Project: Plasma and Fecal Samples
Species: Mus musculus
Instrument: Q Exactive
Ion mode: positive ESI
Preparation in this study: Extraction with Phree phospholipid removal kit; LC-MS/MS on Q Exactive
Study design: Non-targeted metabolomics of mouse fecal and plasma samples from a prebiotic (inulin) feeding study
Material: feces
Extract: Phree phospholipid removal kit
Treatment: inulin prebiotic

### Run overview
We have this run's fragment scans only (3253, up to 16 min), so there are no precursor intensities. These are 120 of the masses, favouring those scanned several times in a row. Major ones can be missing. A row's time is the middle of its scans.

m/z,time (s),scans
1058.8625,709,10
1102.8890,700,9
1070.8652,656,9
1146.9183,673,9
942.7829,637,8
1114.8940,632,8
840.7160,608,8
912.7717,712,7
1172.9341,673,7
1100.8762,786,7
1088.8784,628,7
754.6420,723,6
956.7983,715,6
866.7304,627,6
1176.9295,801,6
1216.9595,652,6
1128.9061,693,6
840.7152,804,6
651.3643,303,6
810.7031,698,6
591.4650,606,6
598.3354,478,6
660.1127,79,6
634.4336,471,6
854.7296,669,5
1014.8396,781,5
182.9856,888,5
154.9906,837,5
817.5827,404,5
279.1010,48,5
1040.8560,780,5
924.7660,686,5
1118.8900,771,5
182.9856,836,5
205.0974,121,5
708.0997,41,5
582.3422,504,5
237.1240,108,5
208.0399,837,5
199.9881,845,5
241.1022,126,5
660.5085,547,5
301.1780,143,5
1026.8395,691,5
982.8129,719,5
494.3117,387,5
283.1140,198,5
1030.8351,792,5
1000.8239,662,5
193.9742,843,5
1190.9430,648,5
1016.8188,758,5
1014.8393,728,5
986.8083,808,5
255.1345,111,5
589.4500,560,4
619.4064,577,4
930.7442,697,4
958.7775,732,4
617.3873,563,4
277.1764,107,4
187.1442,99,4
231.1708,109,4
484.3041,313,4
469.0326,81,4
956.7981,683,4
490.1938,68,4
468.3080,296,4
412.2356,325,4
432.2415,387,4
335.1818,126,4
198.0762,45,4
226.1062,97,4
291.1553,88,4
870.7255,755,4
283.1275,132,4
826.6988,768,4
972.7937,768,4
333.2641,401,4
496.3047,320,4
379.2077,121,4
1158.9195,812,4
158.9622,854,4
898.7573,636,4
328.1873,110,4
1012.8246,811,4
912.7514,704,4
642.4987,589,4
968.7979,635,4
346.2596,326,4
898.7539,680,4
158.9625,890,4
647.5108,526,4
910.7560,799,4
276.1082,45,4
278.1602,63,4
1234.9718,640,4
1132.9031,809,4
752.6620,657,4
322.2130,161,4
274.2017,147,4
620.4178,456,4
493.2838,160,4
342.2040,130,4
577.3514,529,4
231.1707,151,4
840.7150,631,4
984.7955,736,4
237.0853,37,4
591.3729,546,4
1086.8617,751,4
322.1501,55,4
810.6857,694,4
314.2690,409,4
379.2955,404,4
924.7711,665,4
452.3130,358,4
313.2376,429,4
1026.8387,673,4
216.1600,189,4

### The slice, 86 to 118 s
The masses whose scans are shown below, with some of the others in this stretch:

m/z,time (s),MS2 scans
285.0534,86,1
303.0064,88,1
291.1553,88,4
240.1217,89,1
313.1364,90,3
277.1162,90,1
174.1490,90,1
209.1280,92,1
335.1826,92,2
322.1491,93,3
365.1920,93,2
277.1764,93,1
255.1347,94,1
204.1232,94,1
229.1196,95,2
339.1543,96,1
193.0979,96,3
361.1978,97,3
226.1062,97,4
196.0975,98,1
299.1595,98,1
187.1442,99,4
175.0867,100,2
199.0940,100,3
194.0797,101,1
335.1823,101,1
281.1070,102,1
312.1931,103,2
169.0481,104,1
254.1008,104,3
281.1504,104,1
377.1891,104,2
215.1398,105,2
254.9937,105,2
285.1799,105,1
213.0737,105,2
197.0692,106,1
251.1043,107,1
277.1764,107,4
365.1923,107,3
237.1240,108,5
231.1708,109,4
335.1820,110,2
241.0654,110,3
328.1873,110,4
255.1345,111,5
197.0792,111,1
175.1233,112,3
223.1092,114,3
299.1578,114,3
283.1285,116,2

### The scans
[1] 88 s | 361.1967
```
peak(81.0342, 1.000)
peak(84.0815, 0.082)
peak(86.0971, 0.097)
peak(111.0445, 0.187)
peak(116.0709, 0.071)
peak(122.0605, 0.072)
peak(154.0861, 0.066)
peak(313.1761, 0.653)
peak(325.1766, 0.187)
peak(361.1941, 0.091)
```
Tentative composition C17H25N6O3+. A better scan would help confirm this.
Assigned peaks: m/z 325.1766 C17H21N6O+ | m/z 154.0861 C8H12NO2+ | m/z 122.0605 C7H8NO+ | m/z 116.0709 C5H10NO2+ | m/z 111.0445 C6H7O2+ | m/z 86.0971 C5H12N+ | m/z 84.0815 C5H10N+ | m/z 81.0342 C5H5O+
Ranked candidates for C17H24N6O3 [M+H]+: 22% N=C(N)NCCCC(N)C(=O)NC(Cc1c[nH]c2ccccc12)C(=O)O | 8% tryptophylarginine, NC(N)=NCCCC(NC(=O)C(N)Cc1c[nH]c2ccccc12)C(=O)O | 70% not listed

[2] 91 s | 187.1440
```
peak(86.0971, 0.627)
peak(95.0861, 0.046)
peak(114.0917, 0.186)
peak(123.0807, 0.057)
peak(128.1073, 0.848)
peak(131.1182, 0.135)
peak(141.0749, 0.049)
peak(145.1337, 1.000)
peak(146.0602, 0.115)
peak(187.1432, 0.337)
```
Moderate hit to N-(5-acetamidopentyl)acetamide, N(CCCCCNC(C)=O)C(C)=O; C9H18N2O2 as [M+H]+. The formula is firmer than the structure. Compound class: Carboxylic acids and derivatives.
Assigned peaks: m/z 187.1432 C9H19N2O2+ (precursor) | m/z 145.1337 C7H17N2O+ | m/z 131.1182 C6H15N2O+ | m/z 128.1073 C7H14NO+ | m/z 114.0917 C6H12NO+ | m/z 86.0971 C5H12N+

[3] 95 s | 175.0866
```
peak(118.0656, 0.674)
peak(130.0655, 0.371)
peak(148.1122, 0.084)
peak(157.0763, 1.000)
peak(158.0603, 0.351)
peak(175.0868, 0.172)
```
C10H11N2O+; most likely C10H10N2O as [M+H]+. No structure assigned.
Assigned peaks: m/z 175.0868 C10H11N2O+ (precursor) | m/z 158.0603 C10H8NO+ | m/z 157.0763 C10H9N2+ | m/z 130.0655 C9H8N+ | m/z 118.0656 C8H8N+
Ranked candidates for C10H10N2O [M+H]+: 33% 2-amino-1-(1H-indol-3-yl)ethanone, NCC(=O)c1c[nH]c2ccccc12 | 67% not listed

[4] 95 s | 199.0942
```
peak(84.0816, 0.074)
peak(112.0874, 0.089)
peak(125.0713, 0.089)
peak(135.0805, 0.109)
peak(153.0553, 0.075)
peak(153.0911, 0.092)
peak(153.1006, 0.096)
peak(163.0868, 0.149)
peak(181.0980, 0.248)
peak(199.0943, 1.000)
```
Fragments with one fitting formula: 153.0553 C8H9O3+, 125.0713 C6H9N2O+.

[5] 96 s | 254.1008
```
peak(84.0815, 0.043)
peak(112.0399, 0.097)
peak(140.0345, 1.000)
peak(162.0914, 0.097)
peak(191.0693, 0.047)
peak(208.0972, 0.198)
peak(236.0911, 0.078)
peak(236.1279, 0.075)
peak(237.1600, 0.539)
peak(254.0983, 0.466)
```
C12H16NO5+; most likely C12H15NO5 as [M+H]+. No structure assigned.
Assigned peaks: m/z 236.0911 C12H14NO4+ | m/z 208.0972 C11H14NO3+ | m/z 162.0914 C10H12NO+ | m/z 140.0345 C6H6NO3+ | m/z 112.0399 C5H6NO2+ | m/z 84.0815 C5H10N+

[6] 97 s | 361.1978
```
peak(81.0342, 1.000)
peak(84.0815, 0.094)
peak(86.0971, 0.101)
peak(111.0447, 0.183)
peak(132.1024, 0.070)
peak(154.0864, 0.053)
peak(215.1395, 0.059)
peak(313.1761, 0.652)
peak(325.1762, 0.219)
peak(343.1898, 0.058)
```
C17H25N6O3+; most likely C17H24N6O3 as [M+H]+. No structure assigned. A better scan would help confirm this.
Assigned peaks: m/z 343.1898 C17H23N6O2+ | m/z 325.1762 C17H21N6O+ | m/z 215.1395 C10H19N2O3+ | m/z 154.0864 C8H12NO2+ | m/z 132.1024 C6H14NO2+ | m/z 111.0447 C6H7O2+ | m/z 86.0971 C5H12N+ | m/z 84.0815 C5H10N+ | m/z 81.0342 C5H5O+
Ranked candidates for C17H24N6O3 [M+H]+: 30% N=C(N)NCCCC(N)C(=O)NC(Cc1c[nH]c2ccccc12)C(=O)O | 10% tryptophylarginine, NC(N)=NCCCC(NC(=O)C(N)Cc1c[nH]c2ccccc12)C(=O)O | 60% not listed

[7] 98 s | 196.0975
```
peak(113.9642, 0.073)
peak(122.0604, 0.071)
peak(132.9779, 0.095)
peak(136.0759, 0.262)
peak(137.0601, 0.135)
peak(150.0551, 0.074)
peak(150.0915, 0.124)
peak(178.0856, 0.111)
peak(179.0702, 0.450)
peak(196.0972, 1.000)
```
C10H14NO3+; most likely C10H13NO3 as [M+H]+. No structure assigned.
Assigned peaks: m/z 196.0972 C10H14NO3+ (precursor) | m/z 179.0702 C10H11O3+ | m/z 150.0915 C9H12NO+ | m/z 150.0551 C8H8NO2+ | m/z 137.0601 C8H9O2+ | m/z 136.0759 C8H10NO+ | m/z 122.0604 C7H8NO+
Ranked candidates for C10H13NO3 [M+H]+: 20% Tyrosine methyl ester, COC(=O)C(N)Cc1ccc(O)cc1 | 80% not listed

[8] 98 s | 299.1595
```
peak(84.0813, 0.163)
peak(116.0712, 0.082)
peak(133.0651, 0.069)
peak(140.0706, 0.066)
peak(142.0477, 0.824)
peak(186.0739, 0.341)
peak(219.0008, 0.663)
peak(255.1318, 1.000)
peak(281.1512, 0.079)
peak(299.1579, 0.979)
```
Fragments with one fitting formula: 116.0712 C5H10NO2+, 84.0813 C5H10N+. Often a marker: 84.0813 (lysine or pipecolate immonium); isomers are possible.

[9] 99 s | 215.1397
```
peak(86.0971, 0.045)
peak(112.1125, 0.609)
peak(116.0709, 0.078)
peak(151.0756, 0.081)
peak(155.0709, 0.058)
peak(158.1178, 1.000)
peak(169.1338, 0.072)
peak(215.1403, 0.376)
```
Tentative composition C10H19N2O3+. This spectrum alone may not be enough to confirm it.
Assigned peaks: m/z 215.1403 C10H19N2O3+ (precursor) | m/z 169.1338 C9H17N2O+ | m/z 158.1178 C8H16NO2+ | m/z 155.0709 C8H11O3+ | m/z 151.0756 C9H11O2+ | m/z 116.0709 C5H10NO2+ | m/z 112.1125 C7H14N+ | m/z 86.0971 C5H12N+

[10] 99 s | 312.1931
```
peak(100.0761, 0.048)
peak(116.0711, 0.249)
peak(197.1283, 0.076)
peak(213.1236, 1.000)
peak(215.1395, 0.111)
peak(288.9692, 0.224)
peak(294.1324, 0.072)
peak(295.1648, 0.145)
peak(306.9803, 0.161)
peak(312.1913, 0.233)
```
Likely Val-pro-pro, CC(C)C(N)C(=O)N1CCCC1C(=O)N1CCCC1C(=O)O or a close isomer (C15H25N3O4, [M+H]+).
Assigned peaks: m/z 312.1913 C15H26N3O4+ (precursor) | m/z 295.1648 C15H23N2O4+ | m/z 215.1395 C10H19N2O3+ | m/z 213.1236 C10H17N2O3+ | m/z 197.1283 C10H17N2O2+ | m/z 116.0711 C5H10NO2+ | m/z 100.0761 C5H10NO+
Ranked candidates for C15H25N3O4 [M+H]+: 33% Val-pro-pro, CC(C)C(N)C(=O)N1CCCC1C(=O)N1CCCC1C(=O)O | 4% NCCCCC(=O)N1CCCC1C(=O)N1CCCC1C(=O)O (in silico) | 63% not listed

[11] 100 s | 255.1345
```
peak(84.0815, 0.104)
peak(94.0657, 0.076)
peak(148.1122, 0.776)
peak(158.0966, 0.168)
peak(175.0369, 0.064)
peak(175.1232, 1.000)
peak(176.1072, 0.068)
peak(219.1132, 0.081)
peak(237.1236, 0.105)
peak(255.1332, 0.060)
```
Likely pyrraline, NC(CCCCn1c(C=O)ccc1CO)C(=O)O (C12H18N2O4, [M+H]+). Class: Carboxylic acids and derivatives.
Assigned peaks: m/z 255.1332 C12H19N2O4+ (precursor) | m/z 237.1236 C12H17N2O3+ | m/z 219.1132 C12H15N2O2+ | m/z 176.1072 C11H14NO+ | m/z 175.1232 C11H15N2+ | m/z 158.0966 C11H12N+ | m/z 148.1122 C10H14N+ | m/z 94.0657 C6H8N+ | m/z 84.0815 C5H10N+
Ranked candidates for C12H18N2O4 [M+H]+: 70% pyrraline, NC(CCCCn1c(C=O)ccc1CO)C(=O)O | 4% NC(CCCCc1cc(CO)[nH]c1C=O)C(=O)O | 26% not listed

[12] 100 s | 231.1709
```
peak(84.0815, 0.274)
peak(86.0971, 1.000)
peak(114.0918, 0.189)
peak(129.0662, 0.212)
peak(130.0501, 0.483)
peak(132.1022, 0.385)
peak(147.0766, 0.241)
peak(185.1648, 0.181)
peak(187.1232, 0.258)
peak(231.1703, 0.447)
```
C11H23N2O3+; most likely C11H22N2O3 as [M+H]+. No structure assigned. Class: Carboxylic acids and derivatives.
Assigned peaks: m/z 231.1703 C11H23N2O3+ (precursor) | m/z 185.1648 C10H21N2O+ | m/z 147.0766 C5H11N2O3+ | m/z 132.1022 C6H14NO2+ | m/z 130.0501 C5H8NO3+ | m/z 129.0662 C5H9N2O2+ | m/z 114.0918 C6H12NO+ | m/z 86.0971 C5H12N+ | m/z 84.0815 C5H10N+

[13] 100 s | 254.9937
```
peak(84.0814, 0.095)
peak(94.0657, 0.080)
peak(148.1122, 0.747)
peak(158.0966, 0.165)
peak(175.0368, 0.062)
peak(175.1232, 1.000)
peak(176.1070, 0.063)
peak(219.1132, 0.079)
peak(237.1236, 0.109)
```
No annotation.

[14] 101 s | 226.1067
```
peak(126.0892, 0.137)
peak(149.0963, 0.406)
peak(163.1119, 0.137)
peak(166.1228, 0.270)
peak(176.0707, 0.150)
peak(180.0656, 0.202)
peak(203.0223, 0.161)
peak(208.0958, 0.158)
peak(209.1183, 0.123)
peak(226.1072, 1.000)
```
Tentative composition C11H16NO4+. This spectrum alone may not be enough to confirm it.
Assigned peaks: m/z 226.1072 C11H16NO4+ (precursor) | m/z 180.0656 C9H10NO3+ | m/z 176.0707 C10H10NO2+ | m/z 149.0963 C10H13O+

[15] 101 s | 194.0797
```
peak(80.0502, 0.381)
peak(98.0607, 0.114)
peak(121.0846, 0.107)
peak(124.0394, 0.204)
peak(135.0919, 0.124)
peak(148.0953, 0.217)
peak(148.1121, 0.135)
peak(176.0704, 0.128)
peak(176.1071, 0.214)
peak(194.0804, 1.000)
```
Tentative composition C8H13NNaO3+. This ion alone may not settle the call.

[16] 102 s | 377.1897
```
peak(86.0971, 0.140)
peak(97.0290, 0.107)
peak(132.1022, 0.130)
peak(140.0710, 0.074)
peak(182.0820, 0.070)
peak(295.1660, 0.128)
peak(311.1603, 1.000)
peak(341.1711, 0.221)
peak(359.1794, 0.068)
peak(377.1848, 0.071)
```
Tentative composition C16H29N2O8+. Class: Carboxylic acids and derivatives.
Assigned peaks: m/z 341.1711 C16H25N2O6+ | m/z 311.1603 C15H23N2O5+ | m/z 295.1660 C15H23N2O4+ | m/z 182.0820 C9H12NO3+ | m/z 140.0710 C7H10NO2+ | m/z 132.1022 C6H14NO2+ | m/z 97.0290 C5H5O2+ | m/z 86.0971 C5H12N+

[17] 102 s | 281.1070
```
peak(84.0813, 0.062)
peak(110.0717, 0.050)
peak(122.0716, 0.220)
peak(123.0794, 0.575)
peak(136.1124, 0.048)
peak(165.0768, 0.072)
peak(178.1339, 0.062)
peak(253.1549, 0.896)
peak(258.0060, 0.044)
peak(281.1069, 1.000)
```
Fragments with one fitting formula: 136.1124 C9H14N+, 122.0716 C6H8N3+, 84.0813 C5H10N+.

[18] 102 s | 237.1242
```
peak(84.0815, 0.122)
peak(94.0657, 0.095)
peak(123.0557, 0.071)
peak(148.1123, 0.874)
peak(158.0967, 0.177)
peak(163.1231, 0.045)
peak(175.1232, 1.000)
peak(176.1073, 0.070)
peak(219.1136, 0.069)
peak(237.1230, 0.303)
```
Appears at about the same time as scan 11, and the two masses fit one molecule, C12H18N2O4, as [M+H]+ there and [M+H-H2O]+ here. That would make the ion C12H17N2O3+.
Assigned peaks: m/z 237.1230 C12H17N2O3+ (precursor) | m/z 219.1136 C12H15N2O2+ | m/z 176.1073 C11H14NO+ | m/z 175.1232 C11H15N2+ | m/z 163.1231 C10H15N2+ | m/z 158.0967 C11H12N+ | m/z 148.1123 C10H14N+ | m/z 123.0557 C6H7N2O+ | m/z 94.0657 C6H8N+ | m/z 84.0815 C5H10N+
Ranked candidates for C12H18N2O4 [M+H-H2O]+: 25% pyrraline, NC(CCCCn1c(C=O)ccc1CO)C(=O)O | 75% not listed

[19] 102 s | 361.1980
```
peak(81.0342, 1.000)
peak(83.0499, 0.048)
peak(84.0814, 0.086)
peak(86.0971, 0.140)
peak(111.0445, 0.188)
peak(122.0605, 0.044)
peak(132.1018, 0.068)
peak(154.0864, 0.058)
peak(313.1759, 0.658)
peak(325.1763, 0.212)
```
C17H25N6O3+; most likely C17H24N6O3 as [M+H]+. No structure assigned. A better scan would help confirm this.
Assigned peaks: m/z 325.1763 C17H21N6O+ | m/z 154.0864 C8H12NO2+ | m/z 132.1018 C6H14NO2+ | m/z 122.0605 C7H8NO+ | m/z 111.0445 C6H7O2+ | m/z 86.0971 C5H12N+ | m/z 84.0814 C5H10N+ | m/z 83.0499 C5H7O+ | m/z 81.0342 C5H5O+
Ranked candidates for C17H24N6O3 [M+H]+: 30% N=C(N)NCCCC(N)C(=O)NC(Cc1c[nH]c2ccccc12)C(=O)O | 10% tryptophylarginine, NC(N)=NCCCC(NC(=O)C(N)Cc1c[nH]c2ccccc12)C(=O)O | 60% not listed

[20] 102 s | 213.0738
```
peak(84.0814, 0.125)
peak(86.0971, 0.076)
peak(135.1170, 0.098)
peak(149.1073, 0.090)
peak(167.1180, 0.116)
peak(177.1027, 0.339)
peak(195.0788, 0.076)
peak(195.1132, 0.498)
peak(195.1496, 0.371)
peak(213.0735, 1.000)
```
Unknown.

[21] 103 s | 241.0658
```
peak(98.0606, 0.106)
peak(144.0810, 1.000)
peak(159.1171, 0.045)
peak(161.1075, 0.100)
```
Likely 2-(1H-indol-3-yl)ethylsulfamic acid, O=S(=O)(O)NCCc1c[nH]c2ccccc12 (C10H12N2O3S, [M+H]+).
Assigned peaks: m/z 161.1075 C10H13N2+ from *NCCc1c[nH]c2ccccc12 | m/z 144.0810 C10H10N+ from *CCc1c[nH]c2ccccc12 | m/z 98.0606 C5H8NO+
Ranked candidates for C10H12N2O3S [M+H]+: 74% 2-(1H-indol-3-yl)ethylsulfamic acid, O=S(=O)(O)NCCc1c[nH]c2ccccc12 | 26% not listed

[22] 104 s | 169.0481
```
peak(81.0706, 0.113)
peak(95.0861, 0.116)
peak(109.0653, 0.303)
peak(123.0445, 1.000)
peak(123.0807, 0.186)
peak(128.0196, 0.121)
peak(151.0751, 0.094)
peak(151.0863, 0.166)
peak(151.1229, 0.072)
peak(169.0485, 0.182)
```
Tentative composition C6H10NaO4+. This spectrum alone may not be enough to confirm it.

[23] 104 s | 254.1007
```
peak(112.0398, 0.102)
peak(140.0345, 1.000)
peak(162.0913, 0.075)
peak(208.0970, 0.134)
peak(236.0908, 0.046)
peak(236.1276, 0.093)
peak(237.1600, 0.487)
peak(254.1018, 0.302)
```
C12H16NO5+; most likely C12H15NO5 as [M+H]+. No structure assigned.
Assigned peaks: m/z 254.1018 C12H16NO5+ (precursor) | m/z 208.0970 C11H14NO3+ | m/z 162.0913 C10H12NO+ | m/z 140.0345 C6H6NO3+ | m/z 112.0398 C5H6NO2+

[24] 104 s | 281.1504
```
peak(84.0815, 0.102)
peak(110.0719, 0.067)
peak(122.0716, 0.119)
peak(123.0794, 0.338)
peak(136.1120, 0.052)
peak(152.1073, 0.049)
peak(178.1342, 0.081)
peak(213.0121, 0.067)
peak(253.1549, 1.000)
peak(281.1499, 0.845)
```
[M+H]+ of C14H20N2O4; best candidate, uncertain: 2-(5-aminopentanoylamino)-3-(4-hydroxyphenyl)propanoic acid, NCCCCC(=O)NC(Cc1ccc(O)cc1)C(=O)O. A better scan would help confirm this.
Assigned peaks: m/z 281.1499 C14H21N2O4+ (precursor) | m/z 253.1549 C13H21N2O3+ | m/z 152.1073 C9H14NO+ | m/z 136.1120 C9H14N+ | m/z 84.0815 C5H10N+
Ranked candidates for C14H20N2O4 [M+H]+: 50% 2-(5-aminopentanoylamino)-3-(4-hydroxyphenyl)propanoic acid, NCCCCC(=O)NC(Cc1ccc(O)cc1)C(=O)O | 50% not listed

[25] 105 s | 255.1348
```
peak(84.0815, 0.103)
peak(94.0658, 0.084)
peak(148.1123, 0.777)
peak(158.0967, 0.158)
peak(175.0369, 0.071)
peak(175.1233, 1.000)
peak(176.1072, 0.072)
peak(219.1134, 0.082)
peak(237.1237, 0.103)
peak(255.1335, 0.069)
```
Likely pyrraline, NC(CCCCn1c(C=O)ccc1CO)C(=O)O (C12H18N2O4, [M+H]+). Class: Carboxylic acids and derivatives.
Assigned peaks: m/z 255.1335 C12H19N2O4+ (precursor) | m/z 237.1237 C12H17N2O3+ | m/z 219.1134 C12H15N2O2+ | m/z 176.1072 C11H14NO+ | m/z 175.1233 C11H15N2+ | m/z 158.0967 C11H12N+ | m/z 148.1123 C10H14N+ | m/z 94.0658 C6H8N+ | m/z 84.0815 C5H10N+
Ranked candidates for C12H18N2O4 [M+H]+: 70% pyrraline, NC(CCCCn1c(C=O)ccc1CO)C(=O)O | 4% NC(CCCCc1cc(CO)[nH]c1C=O)C(=O)O | 26% not listed

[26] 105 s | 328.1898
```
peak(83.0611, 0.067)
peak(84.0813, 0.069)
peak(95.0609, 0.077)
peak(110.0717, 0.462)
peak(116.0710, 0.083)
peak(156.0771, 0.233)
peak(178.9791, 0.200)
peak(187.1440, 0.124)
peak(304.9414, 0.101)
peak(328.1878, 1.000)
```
Fragments with one fitting formula: 116.0710 C5H10NO2+, 95.0609 C5H7N2+, 84.0813 C5H10N+, 83.0611 C4H7N2+. Often a marker: 84.0813 (lysine or pipecolate immonium); isomers are possible.

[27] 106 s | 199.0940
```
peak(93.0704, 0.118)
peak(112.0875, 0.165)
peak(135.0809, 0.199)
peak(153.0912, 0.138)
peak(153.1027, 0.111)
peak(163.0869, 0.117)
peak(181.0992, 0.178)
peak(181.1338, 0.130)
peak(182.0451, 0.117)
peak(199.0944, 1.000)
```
Fragments with one fitting formula: 153.1027 C8H13N2O+.

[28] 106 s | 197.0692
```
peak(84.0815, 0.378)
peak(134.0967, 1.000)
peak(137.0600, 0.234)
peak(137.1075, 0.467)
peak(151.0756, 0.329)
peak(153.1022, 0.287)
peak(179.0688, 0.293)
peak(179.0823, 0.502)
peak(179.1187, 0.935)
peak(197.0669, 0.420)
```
Ion formula C10H10N2NaO+; adduct and structure open. This ion alone may not settle the call.

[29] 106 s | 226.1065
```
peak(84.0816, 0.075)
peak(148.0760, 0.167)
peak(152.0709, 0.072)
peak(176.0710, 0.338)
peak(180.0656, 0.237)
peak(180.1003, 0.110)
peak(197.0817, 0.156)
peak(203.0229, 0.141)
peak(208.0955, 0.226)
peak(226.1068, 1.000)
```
Tentative composition C11H16NO4+. This spectrum alone may not be enough to confirm it.
Assigned peaks: m/z 226.1068 C11H16NO4+ (precursor) | m/z 197.0817 C10H13O4+ | m/z 180.0656 C9H10NO3+ | m/z 176.0710 C10H10NO2+ | m/z 152.0709 C8H10NO2+ | m/z 148.0760 C9H10NO+ | m/z 84.0816 C5H10N+

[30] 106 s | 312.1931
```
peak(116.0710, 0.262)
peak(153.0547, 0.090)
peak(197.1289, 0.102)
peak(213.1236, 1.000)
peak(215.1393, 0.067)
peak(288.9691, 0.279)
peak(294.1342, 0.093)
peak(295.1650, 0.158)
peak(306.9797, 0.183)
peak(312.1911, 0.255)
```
Likely Val-pro-pro, CC(C)C(N)C(=O)N1CCCC1C(=O)N1CCCC1C(=O)O or a close isomer (C15H25N3O4, [M+H]+).
Assigned peaks: m/z 312.1911 C15H26N3O4+ (precursor) | m/z 295.1650 C15H23N2O4+ | m/z 215.1393 C10H19N2O3+ | m/z 213.1236 C10H17N2O3+ | m/z 197.1289 C10H17N2O2+ | m/z 153.0547 C8H9O3+ | m/z 116.0710 C5H10NO2+
Ranked candidates for C15H25N3O4 [M+H]+: 33% Val-pro-pro, CC(C)C(N)C(=O)N1CCCC1C(=O)N1CCCC1C(=O)O | 4% NCCCCC(=O)N1CCCC1C(=O)N1CCCC1C(=O)O (in silico) | 63% not listed

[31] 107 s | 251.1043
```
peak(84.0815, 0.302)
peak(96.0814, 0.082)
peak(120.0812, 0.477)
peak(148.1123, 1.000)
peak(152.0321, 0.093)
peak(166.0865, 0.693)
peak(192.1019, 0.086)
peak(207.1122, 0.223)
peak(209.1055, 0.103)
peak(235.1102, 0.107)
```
Fragments with one fitting formula: 148.1123 C10H14N+, 120.0812 C8H10N+, 96.0814 C6H10N+, 84.0815 C5H10N+. Often a marker: 120.0812 (phenylalanine immonium), 84.0815 (lysine or pipecolate immonium); isomers are possible.

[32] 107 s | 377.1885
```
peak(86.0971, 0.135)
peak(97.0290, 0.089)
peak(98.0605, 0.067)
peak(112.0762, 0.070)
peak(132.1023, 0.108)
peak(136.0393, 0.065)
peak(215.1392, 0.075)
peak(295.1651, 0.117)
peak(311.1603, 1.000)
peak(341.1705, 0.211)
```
Fragments with one fitting formula: 132.1023 C6H14NO2+, 112.0762 C6H10NO+, 98.0605 C5H8NO+, 97.0290 C5H5O2+, 86.0971 C5H12N+.

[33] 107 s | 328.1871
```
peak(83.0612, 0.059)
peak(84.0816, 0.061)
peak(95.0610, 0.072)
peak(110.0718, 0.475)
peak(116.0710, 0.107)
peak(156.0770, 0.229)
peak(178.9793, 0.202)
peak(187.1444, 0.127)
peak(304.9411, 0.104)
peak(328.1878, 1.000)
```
Tentative composition C15H26N3O5+.
Assigned peaks: m/z 328.1878 C15H26N3O5+ (precursor) | m/z 187.1444 C9H19N2O2+ | m/z 156.0770 C6H10N3O2+ | m/z 116.0710 C5H10NO2+ | m/z 110.0718 C5H8N3+ | m/z 95.0610 C5H7N2+ | m/z 84.0816 C5H10N+ | m/z 83.0612 C4H7N2+

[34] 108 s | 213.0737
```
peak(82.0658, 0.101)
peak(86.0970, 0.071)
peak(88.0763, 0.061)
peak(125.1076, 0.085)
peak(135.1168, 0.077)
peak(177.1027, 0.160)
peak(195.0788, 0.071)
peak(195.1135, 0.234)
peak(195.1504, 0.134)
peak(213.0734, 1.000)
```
Fragments with one fitting formula: 82.0658 C5H8N+.

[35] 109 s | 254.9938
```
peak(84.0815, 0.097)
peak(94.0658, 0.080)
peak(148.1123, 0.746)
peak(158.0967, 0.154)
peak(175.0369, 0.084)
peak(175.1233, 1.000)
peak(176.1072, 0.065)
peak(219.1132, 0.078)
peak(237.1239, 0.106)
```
Unknown.

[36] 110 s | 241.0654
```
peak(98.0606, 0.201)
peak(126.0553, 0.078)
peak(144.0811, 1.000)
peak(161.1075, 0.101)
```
Likely 2-(1H-indol-3-yl)ethylsulfamic acid, O=S(=O)(O)NCCc1c[nH]c2ccccc12 (C10H12N2O3S, [M+H]+).
Assigned peaks: m/z 161.1075 C10H13N2+ from *NCCc1c[nH]c2ccccc12 | m/z 144.0811 C10H10N+ from *CCc1c[nH]c2ccccc12 | m/z 126.0553 C6H8NO2+ | m/z 98.0606 C5H8NO+
Ranked candidates for C10H12N2O3S [M+H]+: 74% 2-(1H-indol-3-yl)ethylsulfamic acid, O=S(=O)(O)NCCc1c[nH]c2ccccc12 | 26% not listed

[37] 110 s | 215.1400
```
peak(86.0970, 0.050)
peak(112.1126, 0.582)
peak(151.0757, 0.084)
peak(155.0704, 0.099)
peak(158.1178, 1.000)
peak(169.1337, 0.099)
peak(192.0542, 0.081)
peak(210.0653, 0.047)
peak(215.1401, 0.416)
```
Formula candidates: C10H19N2O3+ 0.87. The first would be C10H18N2O3 as [M+H]+. Assuming C10H19N2O3+: assigned product ions: 169.1337 C9H17N2O+, 158.1178 C8H16NO2+, 155.0704 C8H11O3+, 151.0757 C9H11O2+, 112.1126 C7H14N+, 86.0970 C5H12N+. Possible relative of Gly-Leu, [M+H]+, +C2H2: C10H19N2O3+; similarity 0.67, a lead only.

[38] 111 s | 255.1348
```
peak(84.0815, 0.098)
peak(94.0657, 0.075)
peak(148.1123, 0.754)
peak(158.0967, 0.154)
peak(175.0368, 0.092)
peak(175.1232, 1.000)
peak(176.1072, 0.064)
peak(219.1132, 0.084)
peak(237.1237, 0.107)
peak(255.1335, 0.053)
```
[M+H]+ of C12H18N2O4; best candidate, uncertain: pyrraline, NC(CCCCn1c(C=O)ccc1CO)C(=O)O.
Assigned peaks: m/z 255.1335 C12H19N2O4+ (precursor) | m/z 237.1237 C12H17N2O3+ | m/z 219.1132 C12H15N2O2+ | m/z 176.1072 C11H14NO+ | m/z 175.1232 C11H15N2+ | m/z 158.0967 C11H12N+ | m/z 148.1123 C10H14N+ | m/z 94.0657 C6H8N+ | m/z 84.0815 C5H10N+
Ranked candidates for C12H18N2O4 [M+H]+: 70% pyrraline, NC(CCCCn1c(C=O)ccc1CO)C(=O)O | 4% NC(CCCCc1cc(CO)[nH]c1C=O)C(=O)O | 26% not listed

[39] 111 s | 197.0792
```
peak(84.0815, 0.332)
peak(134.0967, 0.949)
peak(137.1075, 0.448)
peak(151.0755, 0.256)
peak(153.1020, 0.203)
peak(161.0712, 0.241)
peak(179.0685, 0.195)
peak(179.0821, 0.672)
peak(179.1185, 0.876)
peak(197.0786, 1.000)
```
Neutral losses: H2O to 179.0685.

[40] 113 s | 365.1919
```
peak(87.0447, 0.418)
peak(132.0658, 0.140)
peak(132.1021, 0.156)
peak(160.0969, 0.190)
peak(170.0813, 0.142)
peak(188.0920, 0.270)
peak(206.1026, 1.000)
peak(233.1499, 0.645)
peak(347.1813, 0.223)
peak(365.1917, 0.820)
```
C15H29N2O8+; most likely C15H28N2O8 as [M+H]+. No structure assigned. Class: Carboxylic acids and derivatives.
Assigned peaks: m/z 365.1917 C15H29N2O8+ (precursor) | m/z 347.1813 C15H27N2O7+ | m/z 233.1499 C10H21N2O4+ | m/z 206.1026 C8H16NO5+ | m/z 188.0920 C8H14NO4+ | m/z 170.0813 C8H12NO3+ | m/z 160.0969 C7H14NO3+ | m/z 132.1021 C6H14NO2+ | m/z 132.0658 C5H10NO3+ | m/z 87.0447 C4H7O2+

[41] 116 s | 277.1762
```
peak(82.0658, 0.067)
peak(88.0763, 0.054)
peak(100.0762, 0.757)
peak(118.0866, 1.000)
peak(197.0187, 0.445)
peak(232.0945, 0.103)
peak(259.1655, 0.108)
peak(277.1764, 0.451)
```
C12H25N2O5+; most likely C12H24N2O5 as [M+H]+. No structure assigned. Class: Carboxylic acids and derivatives.
Assigned peaks: m/z 277.1764 C12H25N2O5+ (precursor) | m/z 259.1655 C12H23N2O4+ | m/z 118.0866 C5H12NO2+ | m/z 100.0762 C5H10NO+ | m/z 88.0763 C4H10NO+ | m/z 82.0658 C5H8N+

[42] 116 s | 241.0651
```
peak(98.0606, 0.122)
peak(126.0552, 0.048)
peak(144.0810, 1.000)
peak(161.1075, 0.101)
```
Likely 2-(1H-indol-3-yl)ethylsulfamic acid, O=S(=O)(O)NCCc1c[nH]c2ccccc12 (C10H12N2O3S, [M+H]+).
Assigned peaks: m/z 161.1075 C10H13N2+ from *NCCc1c[nH]c2ccccc12 | m/z 144.0810 C10H10N+ from *CCc1c[nH]c2ccccc12 | m/z 126.0552 C6H8NO2+ | m/z 98.0606 C5H8NO+
Ranked candidates for C10H12N2O3S [M+H]+: 74% 2-(1H-indol-3-yl)ethylsulfamic acid, O=S(=O)(O)NCCc1c[nH]c2ccccc12 | 26% not listed

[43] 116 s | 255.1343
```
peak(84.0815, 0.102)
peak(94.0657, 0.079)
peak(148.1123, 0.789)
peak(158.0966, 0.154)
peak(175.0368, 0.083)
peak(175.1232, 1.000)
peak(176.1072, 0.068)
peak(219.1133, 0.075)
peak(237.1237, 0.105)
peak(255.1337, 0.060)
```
Ion formula C12H19N2O4+; adduct and structure open. Class: Carboxylic acids and derivatives.
Assigned peaks: m/z 255.1337 C12H19N2O4+ (precursor) | m/z 237.1237 C12H17N2O3+ | m/z 219.1133 C12H15N2O2+ | m/z 176.1072 C11H14NO+ | m/z 175.1232 C11H15N2+ | m/z 158.0966 C11H12N+ | m/z 148.1123 C10H14N+ | m/z 94.0657 C6H8N+ | m/z 84.0815 C5H10N+

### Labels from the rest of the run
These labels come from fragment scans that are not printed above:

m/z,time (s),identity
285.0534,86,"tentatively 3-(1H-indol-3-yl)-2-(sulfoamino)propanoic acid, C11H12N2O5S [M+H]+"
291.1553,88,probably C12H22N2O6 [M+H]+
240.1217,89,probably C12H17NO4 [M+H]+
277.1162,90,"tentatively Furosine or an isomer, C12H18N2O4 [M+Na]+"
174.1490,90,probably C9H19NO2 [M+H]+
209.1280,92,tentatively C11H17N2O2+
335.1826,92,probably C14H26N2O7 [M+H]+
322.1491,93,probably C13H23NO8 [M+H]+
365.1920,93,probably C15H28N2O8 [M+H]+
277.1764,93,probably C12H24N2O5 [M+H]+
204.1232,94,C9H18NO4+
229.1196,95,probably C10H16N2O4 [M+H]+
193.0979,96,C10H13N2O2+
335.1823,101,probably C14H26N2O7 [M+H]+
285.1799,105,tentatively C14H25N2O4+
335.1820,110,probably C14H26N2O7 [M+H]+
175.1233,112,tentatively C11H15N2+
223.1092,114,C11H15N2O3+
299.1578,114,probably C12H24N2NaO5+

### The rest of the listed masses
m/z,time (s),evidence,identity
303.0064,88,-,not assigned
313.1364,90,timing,probably [M+Na]+ of the molecule that gives 291.1553 (C12H22N2O6)
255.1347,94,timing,probably [M+H]+ of the molecule that gives 277.1162 (tentatively Furosine or an isomer)
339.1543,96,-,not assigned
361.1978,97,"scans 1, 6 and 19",probably C17H24N6O3 [M+H]+
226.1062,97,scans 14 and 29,tentatively C11H16NO4+
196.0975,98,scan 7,probably C10H13NO3 [M+H]+
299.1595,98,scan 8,not assigned
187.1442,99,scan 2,"tentatively N-(5-acetamidopentyl)acetamide or an isomer, C9H18N2O2 [M+H]+"
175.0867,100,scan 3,probably C10H10N2O [M+H]+
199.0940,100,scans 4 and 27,not assigned
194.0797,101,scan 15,tentatively C8H13NNaO3+
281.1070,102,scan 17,not assigned
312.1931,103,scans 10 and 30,"likely Val-pro-pro or an isomer, C15H25N3O4 [M+H]+"
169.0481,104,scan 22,tentatively C6H10NaO4+
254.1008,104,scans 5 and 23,probably C12H15NO5 [M+H]+
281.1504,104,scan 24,"tentatively 2-(5-aminopentanoylamino)-3-(4-hydroxyphenyl)propanoic acid, C14H20N2O4 [M+H]+"
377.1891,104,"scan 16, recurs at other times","tentatively C16H29N2O8+ (perhaps background, or a peak's tail)"
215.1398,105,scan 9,tentatively C10H19N2O3+
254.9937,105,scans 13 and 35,not assigned
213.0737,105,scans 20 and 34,not assigned
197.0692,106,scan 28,probably C10H10N2NaO+
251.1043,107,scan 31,not assigned
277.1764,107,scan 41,probably C12H24N2O5 [M+H]+
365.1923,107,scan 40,probably C15H28N2O8 [M+H]+
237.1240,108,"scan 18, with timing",probably [M+H-H2O]+ of the molecule that gives 255.1345 (likely pyrraline)
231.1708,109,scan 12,probably C11H22N2O3 [M+H]+
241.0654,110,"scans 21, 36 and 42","likely 2-(1H-indol-3-yl)ethylsulfamic acid, C10H12N2O3S [M+H]+"
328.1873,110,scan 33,tentatively C15H26N3O5+
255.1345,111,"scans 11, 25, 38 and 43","likely pyrraline, C12H18N2O4 [M+H]+"
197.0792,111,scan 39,not assigned
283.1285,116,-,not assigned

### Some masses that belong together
- At 88 s, 2 masses probably come from one molecule, C12H22N2O6: 291.1553 [M+H]+ and 313.1364 [M+Na]+.
- At 90 s, 2 masses probably come from one molecule, tentatively Furosine or an isomer (C12H18N2O4): 277.1162 [M+Na]+ and 255.1347 [M+H]+.
- At 111 s, 2 masses probably come from one molecule, likely pyrraline (C12H18N2O4): 255.1345 [M+H]+ and 237.1240 [M+H-H2O]+.